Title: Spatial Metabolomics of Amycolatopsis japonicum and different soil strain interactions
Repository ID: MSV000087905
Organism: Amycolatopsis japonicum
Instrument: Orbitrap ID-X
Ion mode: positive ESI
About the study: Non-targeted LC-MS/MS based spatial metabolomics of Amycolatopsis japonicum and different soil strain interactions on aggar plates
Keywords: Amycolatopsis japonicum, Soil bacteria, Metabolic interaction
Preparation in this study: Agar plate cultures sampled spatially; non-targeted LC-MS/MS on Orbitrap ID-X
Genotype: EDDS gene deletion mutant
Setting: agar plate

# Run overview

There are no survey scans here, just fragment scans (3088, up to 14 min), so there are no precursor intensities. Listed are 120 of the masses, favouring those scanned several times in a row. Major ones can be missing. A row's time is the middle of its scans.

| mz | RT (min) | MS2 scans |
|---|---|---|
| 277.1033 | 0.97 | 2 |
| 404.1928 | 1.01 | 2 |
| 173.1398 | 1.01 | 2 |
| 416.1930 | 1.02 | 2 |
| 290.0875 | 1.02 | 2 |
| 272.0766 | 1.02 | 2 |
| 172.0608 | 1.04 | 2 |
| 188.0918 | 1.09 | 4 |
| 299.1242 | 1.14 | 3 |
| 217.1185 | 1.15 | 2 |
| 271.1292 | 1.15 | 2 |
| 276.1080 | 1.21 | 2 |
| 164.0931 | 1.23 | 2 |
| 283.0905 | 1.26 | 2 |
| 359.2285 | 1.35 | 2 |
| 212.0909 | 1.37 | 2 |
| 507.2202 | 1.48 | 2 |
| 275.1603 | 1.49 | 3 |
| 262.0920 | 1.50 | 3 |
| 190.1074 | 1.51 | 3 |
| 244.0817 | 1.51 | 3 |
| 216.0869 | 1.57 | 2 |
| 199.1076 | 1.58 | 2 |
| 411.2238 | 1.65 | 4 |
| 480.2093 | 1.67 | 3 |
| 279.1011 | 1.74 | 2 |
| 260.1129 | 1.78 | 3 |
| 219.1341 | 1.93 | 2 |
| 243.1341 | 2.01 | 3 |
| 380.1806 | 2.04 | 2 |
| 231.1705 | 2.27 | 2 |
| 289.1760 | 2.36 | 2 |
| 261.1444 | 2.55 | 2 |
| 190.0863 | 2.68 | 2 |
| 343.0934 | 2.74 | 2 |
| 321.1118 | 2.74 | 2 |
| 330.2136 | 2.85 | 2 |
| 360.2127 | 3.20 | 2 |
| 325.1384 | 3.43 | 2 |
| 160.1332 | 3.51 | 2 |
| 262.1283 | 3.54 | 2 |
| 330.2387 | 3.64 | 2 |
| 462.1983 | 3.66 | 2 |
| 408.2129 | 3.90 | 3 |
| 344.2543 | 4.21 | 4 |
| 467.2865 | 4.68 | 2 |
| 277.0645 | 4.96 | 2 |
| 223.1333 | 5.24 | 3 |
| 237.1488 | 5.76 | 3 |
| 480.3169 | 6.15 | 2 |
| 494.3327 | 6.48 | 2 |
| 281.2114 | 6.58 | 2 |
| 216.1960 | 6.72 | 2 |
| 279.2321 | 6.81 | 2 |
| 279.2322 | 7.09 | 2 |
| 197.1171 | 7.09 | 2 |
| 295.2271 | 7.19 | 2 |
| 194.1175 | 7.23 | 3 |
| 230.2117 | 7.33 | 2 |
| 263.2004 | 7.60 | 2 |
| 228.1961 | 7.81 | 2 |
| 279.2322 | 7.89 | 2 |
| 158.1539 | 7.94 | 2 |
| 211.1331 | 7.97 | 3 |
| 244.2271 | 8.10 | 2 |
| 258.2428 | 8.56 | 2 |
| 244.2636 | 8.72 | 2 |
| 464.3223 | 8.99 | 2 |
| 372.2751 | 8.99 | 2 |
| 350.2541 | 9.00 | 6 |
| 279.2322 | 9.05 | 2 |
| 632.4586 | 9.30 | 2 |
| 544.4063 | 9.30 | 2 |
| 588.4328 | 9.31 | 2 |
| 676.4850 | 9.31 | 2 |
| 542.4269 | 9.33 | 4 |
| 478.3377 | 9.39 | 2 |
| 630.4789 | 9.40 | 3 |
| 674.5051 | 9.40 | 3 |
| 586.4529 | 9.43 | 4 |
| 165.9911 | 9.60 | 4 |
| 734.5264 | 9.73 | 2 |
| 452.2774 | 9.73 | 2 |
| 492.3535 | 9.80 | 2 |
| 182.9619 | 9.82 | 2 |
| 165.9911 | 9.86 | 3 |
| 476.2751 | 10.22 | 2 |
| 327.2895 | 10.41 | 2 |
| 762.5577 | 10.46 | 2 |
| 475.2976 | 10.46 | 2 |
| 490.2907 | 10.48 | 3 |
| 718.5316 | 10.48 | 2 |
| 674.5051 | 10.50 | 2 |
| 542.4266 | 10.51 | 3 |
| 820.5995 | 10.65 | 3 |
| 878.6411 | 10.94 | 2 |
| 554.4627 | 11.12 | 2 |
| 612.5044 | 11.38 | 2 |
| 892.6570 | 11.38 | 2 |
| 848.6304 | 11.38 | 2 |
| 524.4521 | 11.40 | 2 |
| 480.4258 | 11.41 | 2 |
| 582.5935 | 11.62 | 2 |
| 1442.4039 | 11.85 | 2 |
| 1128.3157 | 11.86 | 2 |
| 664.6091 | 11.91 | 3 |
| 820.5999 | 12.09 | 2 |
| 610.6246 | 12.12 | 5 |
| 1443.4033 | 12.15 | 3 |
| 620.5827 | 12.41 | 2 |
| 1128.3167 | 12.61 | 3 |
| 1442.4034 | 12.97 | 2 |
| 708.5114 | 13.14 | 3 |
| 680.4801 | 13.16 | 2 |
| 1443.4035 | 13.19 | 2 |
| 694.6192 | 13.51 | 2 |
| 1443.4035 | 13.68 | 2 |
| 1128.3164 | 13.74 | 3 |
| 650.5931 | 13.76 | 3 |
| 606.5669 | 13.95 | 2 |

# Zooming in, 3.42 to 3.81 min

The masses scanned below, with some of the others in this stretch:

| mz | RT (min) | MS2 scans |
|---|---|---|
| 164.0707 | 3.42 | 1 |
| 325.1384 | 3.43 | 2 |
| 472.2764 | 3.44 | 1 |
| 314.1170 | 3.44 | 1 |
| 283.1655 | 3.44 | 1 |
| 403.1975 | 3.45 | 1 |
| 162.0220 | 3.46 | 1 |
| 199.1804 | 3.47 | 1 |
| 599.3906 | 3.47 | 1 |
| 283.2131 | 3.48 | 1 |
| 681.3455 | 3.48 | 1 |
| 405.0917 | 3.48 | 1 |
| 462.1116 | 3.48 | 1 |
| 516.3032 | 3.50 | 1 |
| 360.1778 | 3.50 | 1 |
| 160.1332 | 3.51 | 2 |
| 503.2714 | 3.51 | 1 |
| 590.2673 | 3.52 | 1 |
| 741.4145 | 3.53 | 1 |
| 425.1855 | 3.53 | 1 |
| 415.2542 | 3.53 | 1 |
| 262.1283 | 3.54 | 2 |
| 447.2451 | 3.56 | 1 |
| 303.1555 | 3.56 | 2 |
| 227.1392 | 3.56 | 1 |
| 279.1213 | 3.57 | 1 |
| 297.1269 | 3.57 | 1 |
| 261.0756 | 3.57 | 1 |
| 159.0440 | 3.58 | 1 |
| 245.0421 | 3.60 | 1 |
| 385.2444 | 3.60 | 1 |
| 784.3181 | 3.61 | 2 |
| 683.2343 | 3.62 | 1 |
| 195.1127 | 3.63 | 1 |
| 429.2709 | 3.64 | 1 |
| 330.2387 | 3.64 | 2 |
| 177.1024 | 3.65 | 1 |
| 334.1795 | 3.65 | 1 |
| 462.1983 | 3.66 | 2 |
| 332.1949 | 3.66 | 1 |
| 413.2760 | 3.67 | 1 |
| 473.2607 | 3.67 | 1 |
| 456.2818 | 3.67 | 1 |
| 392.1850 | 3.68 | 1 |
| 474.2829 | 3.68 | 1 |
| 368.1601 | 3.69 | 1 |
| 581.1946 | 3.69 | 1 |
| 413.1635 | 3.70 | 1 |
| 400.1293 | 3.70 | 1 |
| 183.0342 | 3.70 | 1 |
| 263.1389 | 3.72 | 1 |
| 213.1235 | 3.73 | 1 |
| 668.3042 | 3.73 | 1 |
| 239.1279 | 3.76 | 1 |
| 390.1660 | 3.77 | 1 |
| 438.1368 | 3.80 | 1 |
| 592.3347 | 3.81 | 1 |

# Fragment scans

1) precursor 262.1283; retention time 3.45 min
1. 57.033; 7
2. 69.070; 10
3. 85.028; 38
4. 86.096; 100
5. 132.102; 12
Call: Ion C11H20NO6+, likely [M+H]+ of C11H19NO6; structure open. Estimated probability 0.98. Class: Carboxylic acids and derivatives.
Peak formulas, by exact mass:
  m/z 132.102 C6H14NO2+
  m/z 86.096 C5H12N+
  m/z 85.028 C4H5O2+
  m/z 69.070 C5H9+
  m/z 57.033 C3H5O+
Structure candidates for C11H19NO6 [M+H]+, most likely first:
  0.15 CC(C)CC(NC(=O)CCC(O)C(=O)O)C(=O)O (in silico)
  0.85 not listed

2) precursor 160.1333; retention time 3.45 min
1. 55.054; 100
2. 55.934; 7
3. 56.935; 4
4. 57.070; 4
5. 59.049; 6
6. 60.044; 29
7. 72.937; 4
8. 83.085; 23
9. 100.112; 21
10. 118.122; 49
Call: Composition C8H18NO2+; not identified further. Estimated probability 1.00.
Peak formulas, by exact mass:
  m/z 118.122 C6H16NO+
  m/z 100.112 C6H14N+
  m/z 83.085 C6H11+
  m/z 60.044 C2H6NO+
  m/z 59.049 C3H7O+
  m/z 57.070 C4H9+
  m/z 55.054 C4H7+

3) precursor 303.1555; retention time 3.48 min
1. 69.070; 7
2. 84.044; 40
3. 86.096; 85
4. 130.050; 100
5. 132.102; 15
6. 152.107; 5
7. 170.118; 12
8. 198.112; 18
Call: Ion C13H23N2O6+, likely [M+H]+ of C13H22N2O6; structure open. Estimated probability 1.00.
Peak formulas, by exact mass:
  m/z 198.112 C10H16NO3+
  m/z 170.118 C9H16NO2+
  m/z 152.107 C9H14NO+
  m/z 132.102 C6H14NO2+
  m/z 130.050 C5H8NO3+
  m/z 86.096 C5H12N+
  m/z 84.044 C4H6NO+
  m/z 69.070 C5H9+
Structure candidates for C13H22N2O6 [M+H]+, most likely first:
  0.19 CC(=O)NC(CCC(=O)NC(CC(C)C)C(=O)O)C(=O)O (in silico)
  0.81 not listed

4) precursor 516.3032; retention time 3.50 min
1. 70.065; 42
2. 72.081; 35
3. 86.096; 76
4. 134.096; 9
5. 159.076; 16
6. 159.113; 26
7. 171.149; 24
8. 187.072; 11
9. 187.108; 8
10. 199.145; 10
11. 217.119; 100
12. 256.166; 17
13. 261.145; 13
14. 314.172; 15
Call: Ion C23H42N5O8+, likely [M+H]+ of C23H41N5O8; structure open. A better scan would help confirm this. Estimated probability 0.89.
Peak formulas, by exact mass:
  m/z 261.145 C11H21N2O5+
  m/z 217.119 C9H17N2O4+
  m/z 187.108 C8H15N2O3+
  m/z 187.072 C7H11N2O4+
  m/z 171.149 C9H19N2O+
  m/z 159.113 C7H15N2O2+
  m/z 159.076 C6H11N2O3+
  m/z 134.096 C9H12N+
  m/z 86.096 C5H12N+
  m/z 72.081 C4H10N+
  m/z 70.065 C4H8N+

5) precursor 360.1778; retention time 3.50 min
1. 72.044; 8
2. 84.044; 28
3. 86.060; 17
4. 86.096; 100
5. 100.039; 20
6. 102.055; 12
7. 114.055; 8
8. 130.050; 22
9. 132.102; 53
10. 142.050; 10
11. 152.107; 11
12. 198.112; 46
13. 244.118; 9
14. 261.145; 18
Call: Ion C15H26N3O7+, likely [M+H]+ of C15H25N3O7; structure open. Estimated probability 0.97.
Peak formulas, by exact mass:
  m/z 261.145 C11H21N2O5+
  m/z 244.118 C11H18NO5+
  m/z 198.112 C10H16NO3+
  m/z 152.107 C9H14NO+
  m/z 142.050 C6H8NO3+
  m/z 132.102 C6H14NO2+
  m/z 130.050 C5H8NO3+
  m/z 114.055 C5H8NO2+
  m/z 102.055 C4H8NO2+
  m/z 100.039 C4H6NO2+
  m/z 86.096 C5H12N+
  m/z 86.060 C4H8NO+
  m/z 84.044 C4H6NO+
  m/z 72.044 C3H6NO+
Structure candidates for C15H25N3O7 [M+H]+, most likely first:
  0.12 CC(=O)NCC(=O)NC(CCC(=O)NC(CC(C)C)C(=O)O)C(=O)O (in silico)
  0.88 not listed

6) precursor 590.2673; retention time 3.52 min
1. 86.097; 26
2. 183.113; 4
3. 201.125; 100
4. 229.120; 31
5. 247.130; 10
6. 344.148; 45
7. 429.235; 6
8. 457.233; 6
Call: Ion C24H40N5O12+, likely [M+H]+ of C24H39N5O12; structure open.

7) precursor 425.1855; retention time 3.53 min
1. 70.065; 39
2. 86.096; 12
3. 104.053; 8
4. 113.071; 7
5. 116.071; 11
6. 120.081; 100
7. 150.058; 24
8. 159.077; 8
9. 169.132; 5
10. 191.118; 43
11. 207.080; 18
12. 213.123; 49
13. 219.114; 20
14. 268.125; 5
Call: Ion C19H29N4O5S+, likely [M+H]+ of C19H28N4O5S; structure open. Estimated probability 1.00. Class: Polypeptides.
Peak formulas, by exact mass:
  m/z 213.123 C10H17N2O3+
  m/z 191.118 C11H15N2O+
  m/z 159.077 C6H11N2O3+
  m/z 150.058 C5H12NO2S+
  m/z 120.081 C8H10N+
  m/z 116.071 C5H10NO2+
  m/z 113.071 C5H9N2O+
  m/z 104.053 C4H10NS+
  m/z 86.096 C5H12N+
  m/z 70.065 C4H8N+
Structure candidates for C19H28N4O5S [M+H]+, most likely first:
  0.20 CSCCC(NC(=O)CNC(=O)C(C)NC(=O)C(N)Cc1ccccc1)C(=O)O (in silico)
  0.80 not listed

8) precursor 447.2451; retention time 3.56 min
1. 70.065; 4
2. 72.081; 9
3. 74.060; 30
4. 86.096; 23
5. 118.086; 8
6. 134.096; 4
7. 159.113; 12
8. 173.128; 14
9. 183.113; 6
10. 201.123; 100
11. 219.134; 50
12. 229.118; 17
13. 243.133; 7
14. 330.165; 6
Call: Ion C19H35N4O8+, likely [M+H]+ of C19H34N4O8; structure open. Estimated probability 0.99.
Peak formulas, by exact mass:
  m/z 330.165 C14H24N3O6+
  m/z 243.133 C11H19N2O4+
  m/z 229.118 C10H17N2O4+
  m/z 219.134 C9H19N2O4+
  m/z 201.123 C9H17N2O3+
  m/z 183.113 C9H15N2O2+
  m/z 173.128 C8H17N2O2+
  m/z 159.113 C7H15N2O2+
  m/z 134.096 C9H12N+
  m/z 118.086 C5H12NO2+
  m/z 86.096 C5H12N+
  m/z 74.060 C3H8NO+
  m/z 72.081 C4H10N+
  m/z 70.065 C4H8N+

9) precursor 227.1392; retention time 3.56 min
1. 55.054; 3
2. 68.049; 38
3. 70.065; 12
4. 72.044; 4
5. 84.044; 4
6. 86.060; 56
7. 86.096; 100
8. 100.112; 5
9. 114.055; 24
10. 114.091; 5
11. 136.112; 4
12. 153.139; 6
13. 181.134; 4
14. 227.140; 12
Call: C11H18N2O3, [M+H]+: cyclo(L-Leu-L-4-Hyp) or an isomer (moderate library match). CC(C)CC1NC(=O)C2CC(O)CN2C1=O.
Peak formulas, by exact mass:
  m/z 227.140 C11H19N2O3+ precursor
  m/z 181.134 C10H17N2O+
  m/z 153.139 C9H17N2+
  m/z 136.112 C9H14N+
  m/z 114.091 C6H12NO+
  m/z 114.055 C5H8NO2+
  m/z 86.096 C5H12N+
  m/z 86.060 C4H8NO+
  m/z 68.049 C4H6N+

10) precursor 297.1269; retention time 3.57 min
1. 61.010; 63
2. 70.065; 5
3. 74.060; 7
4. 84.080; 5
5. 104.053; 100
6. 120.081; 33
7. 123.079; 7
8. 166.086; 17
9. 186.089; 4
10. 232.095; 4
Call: Tentative: H-Met-Phe-OH (C14H20N2O3S, [M+H]+), CSCCC(N)C(=O)NC(Cc1ccccc1)C(=O)O, or a close isomer.
Peak formulas, by exact mass:
  m/z 166.086 C9H12NO2+
  m/z 120.081 C8H10N+
  m/z 104.053 C4H10NS+
  m/z 84.080 C5H10N+
  m/z 74.060 C3H8NO+
  m/z 70.065 C4H8N+
  m/z 61.010 C2H5S+

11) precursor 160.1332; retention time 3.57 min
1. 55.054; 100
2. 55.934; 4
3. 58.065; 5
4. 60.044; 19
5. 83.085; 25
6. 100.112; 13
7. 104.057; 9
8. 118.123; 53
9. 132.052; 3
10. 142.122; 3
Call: Composition C8H18NO2+; not identified further. Estimated probability 1.00.
Peak formulas, by exact mass:
  m/z 118.123 C6H16NO+
  m/z 100.112 C6H14N+
  m/z 83.085 C6H11+
  m/z 60.044 C2H6NO+
  m/z 58.065 C3H8N+
  m/z 55.054 C4H7+

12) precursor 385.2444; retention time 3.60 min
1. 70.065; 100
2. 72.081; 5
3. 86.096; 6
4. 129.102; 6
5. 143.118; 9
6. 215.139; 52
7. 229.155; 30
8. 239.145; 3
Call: Ion C18H33N4O5+, likely [M+H]+ of C18H32N4O5; structure open. Estimated probability 0.98.
Peak formulas, by exact mass:
  m/z 229.155 C11H21N2O3+
  m/z 215.139 C10H19N2O3+
  m/z 143.118 C7H15N2O+
  m/z 129.102 C6H13N2O+
  m/z 86.096 C5H12N+
  m/z 72.081 C4H10N+
  m/z 70.065 C4H8N+
Structure candidates for C18H32N4O5 [M+H]+, most likely first:
  0.04 CC(C)CC(NC(=O)C1CCCN1C(=O)CNC(=O)C(N)C(C)C)C(=O)O (in silico)
  0.04 CCC(C)C(NC(=O)C1CCCN1C(=O)CNC(=O)C(N)C(C)C)C(=O)O (in silico)
  0.03 CCC(C)C(NC(=O)C1CCCN1C(=O)C(NC(=O)CN)C(C)C)C(=O)O (in silico)
  0.89 not listed

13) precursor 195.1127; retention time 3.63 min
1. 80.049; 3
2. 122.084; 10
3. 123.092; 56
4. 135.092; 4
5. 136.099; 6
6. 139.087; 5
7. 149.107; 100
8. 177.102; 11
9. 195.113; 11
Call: Ion C10H15N2O2+, likely [M+H]+ of C10H14N2O2; structure open. Estimated probability 0.95. Class: Diazines.
Peak formulas, by exact mass:
  m/z 195.113 C10H15N2O2+ precursor
  m/z 177.102 C10H13N2O+
  m/z 149.107 C9H13N2+
  m/z 139.087 C7H11N2O+
  m/z 135.092 C8H11N2+
  m/z 123.092 C7H11N2+
  m/z 122.084 C7H10N2+•
Structure candidates for C10H14N2O2 [M+H]+, most likely first:
  0.10 4-(5,6-dimethylpyrazin-2-yl)butanoic acid, Cc1ncc(CCCC(=O)O)nc1C
  0.07 Cc1cnc(C)c(CCCC(=O)O)n1 (in silico)
  0.04 Cc1cnc(CCCC(=O)O)c(C)n1 (in silico)
  0.79 not listed

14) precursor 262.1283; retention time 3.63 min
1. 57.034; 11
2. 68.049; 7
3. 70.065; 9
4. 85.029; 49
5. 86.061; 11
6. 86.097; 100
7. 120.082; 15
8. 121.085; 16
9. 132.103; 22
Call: Ion C11H20NO6+, likely [M+H]+ of C11H19NO6; structure open. Estimated probability 0.98.
Peak formulas, by exact mass:
  m/z 132.103 C6H14NO2+
  m/z 121.085 C5H13O3+
  m/z 120.082 C8H10N+
  m/z 86.097 C5H12N+
  m/z 86.061 C4H8NO+
  m/z 85.029 C4H5O2+
  m/z 70.065 C4H8N+
  m/z 68.049 C4H6N+
  m/z 57.034 C3H5O+
Structure candidates for C11H19NO6 [M+H]+, most likely first:
  0.15 CC(C)CC(NC(=O)CCC(O)C(=O)O)C(=O)O (in silico)
  0.85 not listed

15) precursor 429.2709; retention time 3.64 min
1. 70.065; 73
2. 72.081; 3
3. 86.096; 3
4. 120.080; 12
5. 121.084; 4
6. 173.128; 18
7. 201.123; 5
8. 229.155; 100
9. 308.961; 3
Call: Ion C20H37N4O6+, likely [M+H]+ of C20H36N4O6; structure open. Estimated probability 0.99.
Peak formulas, by exact mass:
  m/z 229.155 C11H21N2O3+
  m/z 201.123 C9H17N2O3+
  m/z 173.128 C8H17N2O2+
  m/z 120.080 C8H10N+
  m/z 70.065 C4H8N+

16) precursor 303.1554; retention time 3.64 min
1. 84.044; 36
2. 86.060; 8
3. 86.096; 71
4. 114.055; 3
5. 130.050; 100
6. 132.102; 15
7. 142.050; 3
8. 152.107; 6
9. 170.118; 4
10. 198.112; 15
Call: Ion C13H23N2O6+, likely [M+H]+ of C13H22N2O6; structure open. Estimated probability 1.00.
Peak formulas, by exact mass:
  m/z 198.112 C10H16NO3+
  m/z 170.118 C9H16NO2+
  m/z 152.107 C9H14NO+
  m/z 132.102 C6H14NO2+
  m/z 130.050 C5H8NO3+
  m/z 86.096 C5H12N+
  m/z 86.060 C4H8NO+
  m/z 84.044 C4H6NO+
Structure candidates for C13H22N2O6 [M+H]+, most likely first:
  0.19 CC(=O)NC(CCC(=O)NC(CC(C)C)C(=O)O)C(=O)O (in silico)
  0.81 not listed

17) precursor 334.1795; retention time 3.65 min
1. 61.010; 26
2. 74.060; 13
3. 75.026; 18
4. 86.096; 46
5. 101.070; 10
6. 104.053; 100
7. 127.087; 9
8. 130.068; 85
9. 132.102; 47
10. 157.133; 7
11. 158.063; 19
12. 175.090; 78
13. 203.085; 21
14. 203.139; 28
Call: Ion C14H28N3O4S+, likely [M+H]+ of C14H27N3O4S; structure open. Estimated probability 0.99.
Peak formulas, by exact mass:
  m/z 203.139 C9H19N2O3+
  m/z 203.085 C8H15N2O2S+
  m/z 175.090 C7H15N2OS+
  m/z 158.063 C7H12NOS+
  m/z 157.133 C8H17N2O+
  m/z 132.102 C6H14NO2+
  m/z 130.068 C6H12NS+
  m/z 127.087 C6H11N2O+
  m/z 104.053 C4H10NS+
  m/z 101.070 C4H9N2O+
  m/z 86.096 C5H12N+
  m/z 75.026 C3H7S+
  m/z 74.060 C3H8NO+
  m/z 61.010 C2H5S+
Structure candidates for C14H27N3O4S [M+H]+, most likely first:
  0.20 Met-Ala-Leu, CSCCC(N)C(=O)NC(C)C(=O)NC(CC(C)C)C(=O)O
  0.03 Met-Ala-Ile, CCC(C)C(NC(=O)C(C)NC(=O)C(N)CCSC)C(=O)O
  0.77 not listed

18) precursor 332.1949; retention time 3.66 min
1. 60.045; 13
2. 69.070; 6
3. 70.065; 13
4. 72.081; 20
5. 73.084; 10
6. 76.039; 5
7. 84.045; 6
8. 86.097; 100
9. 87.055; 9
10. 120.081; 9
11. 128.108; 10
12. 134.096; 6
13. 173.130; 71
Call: Low-mass fragments fit 134.096 C9H12N+, 120.081 C8H10N+, 87.055 C3H7N2O+, 86.097 C5H12N+, 84.045 C4H6NO+, 72.081 C4H10N+, 70.065 C4H8N+, 69.070 C5H9+, 60.045 C2H6NO+. Commonly read as 86.097 (leucine or isoleucine immonium), though other structures fit. No confident formula. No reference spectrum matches.

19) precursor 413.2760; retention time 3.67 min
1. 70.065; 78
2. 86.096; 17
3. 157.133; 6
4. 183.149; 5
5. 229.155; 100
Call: Ion C20H37N4O5+, likely [M+H]+ of C20H36N4O5; structure open. Estimated probability 0.98.
Peak formulas, by exact mass:
  m/z 229.155 C11H21N2O3+
  m/z 183.149 C10H19N2O+
  m/z 157.133 C8H17N2O+
  m/z 86.096 C5H12N+
  m/z 70.065 C4H8N+

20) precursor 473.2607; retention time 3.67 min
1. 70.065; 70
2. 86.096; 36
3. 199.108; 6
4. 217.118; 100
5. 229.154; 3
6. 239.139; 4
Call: Composition C21H37N4O8+; not identified further. Estimated probability 0.99. Class: Polypeptides.
Peak formulas, by exact mass:
  m/z 217.118 C9H17N2O4+
  m/z 199.108 C9H15N2O3+
  m/z 86.096 C5H12N+
  m/z 70.065 C4H8N+

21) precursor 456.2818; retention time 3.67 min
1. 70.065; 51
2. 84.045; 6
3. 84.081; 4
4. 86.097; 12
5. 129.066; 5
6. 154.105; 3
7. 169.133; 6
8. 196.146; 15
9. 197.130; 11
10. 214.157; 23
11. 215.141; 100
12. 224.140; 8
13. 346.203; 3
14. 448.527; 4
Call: Ion C21H38N5O6+, likely [M+H]+ of C21H37N5O6; structure open. Estimated probability 0.99.
Peak formulas, by exact mass:
  m/z 215.141 C13H17N3+•
  m/z 169.133 C9H17N2O+
  m/z 129.066 C5H9N2O2+
  m/z 86.097 C5H12N+
  m/z 84.045 C4H6NO+
  m/z 70.065 C4H8N+

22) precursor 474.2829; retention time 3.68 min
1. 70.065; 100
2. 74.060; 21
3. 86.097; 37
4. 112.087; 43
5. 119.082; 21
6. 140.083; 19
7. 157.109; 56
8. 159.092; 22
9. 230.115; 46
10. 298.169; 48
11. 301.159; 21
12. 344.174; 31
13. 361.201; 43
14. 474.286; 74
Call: Low-mass fragments fit 119.082 C4H11N2O2+, 86.097 C5H12N+, 74.060 C3H8NO+, 70.065 C4H8N+. Commonly read as 86.097 (leucine or isoleucine immonium), 70.065 (proline immonium), though other structures fit. No confident formula. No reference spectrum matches.

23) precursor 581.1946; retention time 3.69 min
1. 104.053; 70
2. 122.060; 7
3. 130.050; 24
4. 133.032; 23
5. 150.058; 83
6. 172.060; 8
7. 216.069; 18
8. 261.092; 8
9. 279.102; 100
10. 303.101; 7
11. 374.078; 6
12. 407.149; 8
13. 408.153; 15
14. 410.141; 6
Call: Low-mass fragments fit 172.060 C7H10NO4+, 130.050 C5H8NO3+, 122.060 C7H8NO+. No confident formula. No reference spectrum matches.

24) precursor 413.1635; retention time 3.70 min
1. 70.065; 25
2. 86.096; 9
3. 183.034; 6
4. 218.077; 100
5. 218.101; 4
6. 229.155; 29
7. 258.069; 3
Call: Low-mass fragments fit 86.096 C5H12N+, 70.065 C4H8N+. Commonly read as 70.065 (proline immonium), though other structures fit. No confident formula. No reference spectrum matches.

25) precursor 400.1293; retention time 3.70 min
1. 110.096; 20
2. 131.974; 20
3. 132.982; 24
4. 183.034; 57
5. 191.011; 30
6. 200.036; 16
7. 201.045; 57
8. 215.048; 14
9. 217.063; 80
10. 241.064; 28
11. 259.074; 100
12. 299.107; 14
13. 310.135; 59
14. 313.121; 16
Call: Low-mass fragments fit 110.096 C7H12N+. No confident formula. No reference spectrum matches.

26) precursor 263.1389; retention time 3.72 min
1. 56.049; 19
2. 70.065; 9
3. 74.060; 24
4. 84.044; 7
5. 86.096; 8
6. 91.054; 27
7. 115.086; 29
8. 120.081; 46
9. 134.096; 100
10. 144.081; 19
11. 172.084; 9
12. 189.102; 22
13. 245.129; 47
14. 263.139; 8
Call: Composition C14H19N2O3+; not identified further. Estimated probability 0.99.
Peak formulas, by exact mass:
  m/z 263.139 C14H19N2O3+ precursor
  m/z 245.129 C14H17N2O2+
  m/z 189.102 C11H13N2O+
  m/z 144.081 C10H10N+
  m/z 134.096 C9H12N+
  m/z 120.081 C8H10N+
  m/z 115.086 C5H11N2O+
  m/z 91.054 C7H7+
  m/z 86.096 C5H12N+
  m/z 84.044 C4H6NO+
  m/z 74.060 C3H8NO+
  m/z 70.065 C4H8N+
  m/z 56.049 C3H6N+

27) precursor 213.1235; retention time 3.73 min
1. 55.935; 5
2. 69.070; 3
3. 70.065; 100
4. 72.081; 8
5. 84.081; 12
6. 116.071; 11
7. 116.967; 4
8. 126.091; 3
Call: Ion C10H17N2O3+, likely [M+H]+ of C10H16N2O3; structure open. Estimated probability 0.96.
Peak formulas, by exact mass:
  m/z 116.071 C5H10NO2+
  m/z 84.081 C5H10N+
  m/z 72.081 C4H10N+
  m/z 70.065 C4H8N+
Structure candidates for C10H16N2O3 [M+H]+, most likely first:
  0.35 Pro-Pro, O=C(O)C1CCCN1C(=O)C1CCCN1
  0.65 not listed

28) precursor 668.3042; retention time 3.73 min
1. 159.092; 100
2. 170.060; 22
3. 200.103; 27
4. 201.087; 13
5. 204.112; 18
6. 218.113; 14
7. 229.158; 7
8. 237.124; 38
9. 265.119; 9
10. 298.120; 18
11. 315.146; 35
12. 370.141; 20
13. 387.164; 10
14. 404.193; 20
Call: Ion C32H42N7O9+, likely [M+H]+ of C32H41N7O9; structure open. Estimated probability 0.99.
Peak formulas, by exact mass:
  m/z 370.141 C20H16N7O+
  m/z 237.124 C12H17N2O3+
  m/z 229.158 C16H21O+
  m/z 218.113 C8H16N3O4+
  m/z 204.112 C11H14N3O+
  m/z 201.087 C8H13N2O4+
  m/z 200.103 C8H14N3O3+
  m/z 170.060 C11H8NO+
  m/z 159.092 C10H11N2+

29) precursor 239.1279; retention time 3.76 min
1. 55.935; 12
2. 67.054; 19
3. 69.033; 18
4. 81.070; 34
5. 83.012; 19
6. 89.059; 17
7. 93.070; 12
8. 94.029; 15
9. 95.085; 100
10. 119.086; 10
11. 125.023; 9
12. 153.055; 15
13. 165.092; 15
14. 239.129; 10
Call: Ion C13H19O4+, likely [M+H]+ of C13H18O4; structure open. Estimated probability 0.98.
Peak formulas, by exact mass:
  m/z 239.129 C13H19O4+ precursor
  m/z 165.092 C10H13O2+
  m/z 153.055 C8H9O3+
  m/z 125.023 C6H5O3+
  m/z 119.086 C9H11+
  m/z 95.085 C7H11+
  m/z 93.070 C7H9+
  m/z 89.059 C4H9O2+
  m/z 83.012 C4H3O2+
  m/z 81.070 C6H9+
  m/z 69.033 C4H5O+
  m/z 67.054 C5H7+
Structure candidates for C13H18O4 [M+H]+, most likely first:
  0.09 Penpolonin A, CC(=CC(C)C(C)O)c1cc(O)c(C)c(=O)o1
  0.05 4-hydroxy-6-pentan-2-yl-3-propanoylpyran-2-one, CCCC(C)c1cc(O)c(C(=O)CC)c(=O)o1
  0.04 Penpolonin B, CC(=CC(C)CCO)c1cc(O)c(C)c(=O)o1
  0.03 CC=CCCC(O)Cc1cc(O)c(C)c(=O)o1
  0.79 not listed

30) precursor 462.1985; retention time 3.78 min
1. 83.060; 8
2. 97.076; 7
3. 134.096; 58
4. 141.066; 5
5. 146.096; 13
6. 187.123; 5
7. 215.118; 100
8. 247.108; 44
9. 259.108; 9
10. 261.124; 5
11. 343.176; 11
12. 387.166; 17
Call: Mass differences fit C2H5NO2 to 387.166. Low-mass fragments fit 146.096 C10H12N+, 141.066 C6H9N2O2+, 134.096 C9H12N+, 97.076 C5H9N2+, 83.060 C4H7N2+. Tentative formulas, best first: C21H28N5O7+, score 0.46. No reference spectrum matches.

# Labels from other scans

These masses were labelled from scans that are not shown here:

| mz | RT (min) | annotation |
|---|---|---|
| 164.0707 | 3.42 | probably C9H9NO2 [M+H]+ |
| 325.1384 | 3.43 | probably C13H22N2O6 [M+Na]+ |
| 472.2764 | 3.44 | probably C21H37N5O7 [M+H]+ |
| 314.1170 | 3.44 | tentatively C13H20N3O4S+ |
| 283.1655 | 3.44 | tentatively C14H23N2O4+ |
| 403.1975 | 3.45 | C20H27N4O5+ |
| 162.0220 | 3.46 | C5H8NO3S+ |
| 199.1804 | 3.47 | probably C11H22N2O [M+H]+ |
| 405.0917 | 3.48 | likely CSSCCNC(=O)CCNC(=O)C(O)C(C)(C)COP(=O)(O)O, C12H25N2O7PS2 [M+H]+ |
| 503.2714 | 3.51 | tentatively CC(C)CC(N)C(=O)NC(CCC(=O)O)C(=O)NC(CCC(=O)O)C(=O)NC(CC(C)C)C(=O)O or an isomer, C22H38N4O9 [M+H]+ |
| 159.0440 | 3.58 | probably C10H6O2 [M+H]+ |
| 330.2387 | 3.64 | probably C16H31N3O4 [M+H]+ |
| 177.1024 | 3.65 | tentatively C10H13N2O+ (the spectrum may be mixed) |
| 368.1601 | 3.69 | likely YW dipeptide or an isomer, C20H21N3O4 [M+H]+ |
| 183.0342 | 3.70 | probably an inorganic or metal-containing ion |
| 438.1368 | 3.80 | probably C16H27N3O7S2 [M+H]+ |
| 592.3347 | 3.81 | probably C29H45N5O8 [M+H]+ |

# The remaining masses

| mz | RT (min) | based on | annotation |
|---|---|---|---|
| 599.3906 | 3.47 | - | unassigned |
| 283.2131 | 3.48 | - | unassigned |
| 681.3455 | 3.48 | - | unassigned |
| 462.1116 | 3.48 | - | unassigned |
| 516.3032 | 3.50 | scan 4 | probably C23H41N5O8 [M+H]+ |
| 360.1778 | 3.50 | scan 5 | probably C15H25N3O7 [M+H]+ |
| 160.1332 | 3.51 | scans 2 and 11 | C8H18NO2+ |
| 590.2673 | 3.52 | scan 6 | probably C24H39N5O12 [M+H]+ |
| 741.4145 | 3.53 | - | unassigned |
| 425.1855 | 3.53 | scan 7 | probably C19H28N4O5S [M+H]+ |
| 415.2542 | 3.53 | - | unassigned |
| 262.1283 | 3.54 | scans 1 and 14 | probably C11H19NO6 [M+H]+ |
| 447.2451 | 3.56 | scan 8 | probably C19H34N4O8 [M+H]+ |
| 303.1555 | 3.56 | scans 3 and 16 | probably C13H22N2O6 [M+H]+ |
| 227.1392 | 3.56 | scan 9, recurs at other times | tentatively cyclo(L-Leu-L-4-Hyp) or an isomer, C11H18N2O3 [M+H]+ (perhaps background, or a peak's tail) |
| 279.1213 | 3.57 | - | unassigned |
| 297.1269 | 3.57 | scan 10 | tentatively H-Met-Phe-OH or an isomer, C14H20N2O3S [M+H]+ |
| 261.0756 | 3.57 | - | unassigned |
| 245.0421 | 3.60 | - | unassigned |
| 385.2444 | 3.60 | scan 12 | probably C18H32N4O5 [M+H]+ |
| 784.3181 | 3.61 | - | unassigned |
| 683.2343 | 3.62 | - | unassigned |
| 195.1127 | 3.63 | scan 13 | probably C10H14N2O2 [M+H]+ |
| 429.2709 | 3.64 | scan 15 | probably C20H36N4O6 [M+H]+ |
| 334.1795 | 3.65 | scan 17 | probably C14H27N3O4S [M+H]+ |
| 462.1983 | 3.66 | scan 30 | unassigned |
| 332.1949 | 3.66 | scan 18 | unassigned |
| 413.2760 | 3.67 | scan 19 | probably C20H36N4O5 [M+H]+ |
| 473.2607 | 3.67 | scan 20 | C21H37N4O8+ |
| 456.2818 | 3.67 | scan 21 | probably C21H37N5O6 [M+H]+ |
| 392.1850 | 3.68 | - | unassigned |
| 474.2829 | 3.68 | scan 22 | unassigned |
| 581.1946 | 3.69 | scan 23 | unassigned |
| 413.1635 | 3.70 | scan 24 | unassigned |
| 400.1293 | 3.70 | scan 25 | unassigned |
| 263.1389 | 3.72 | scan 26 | C14H19N2O3+ |
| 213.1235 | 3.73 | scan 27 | probably C10H16N2O3 [M+H]+ |
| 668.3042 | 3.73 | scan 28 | probably C32H41N7O9 [M+H]+ |
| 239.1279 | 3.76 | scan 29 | probably C13H18O4 [M+H]+ |
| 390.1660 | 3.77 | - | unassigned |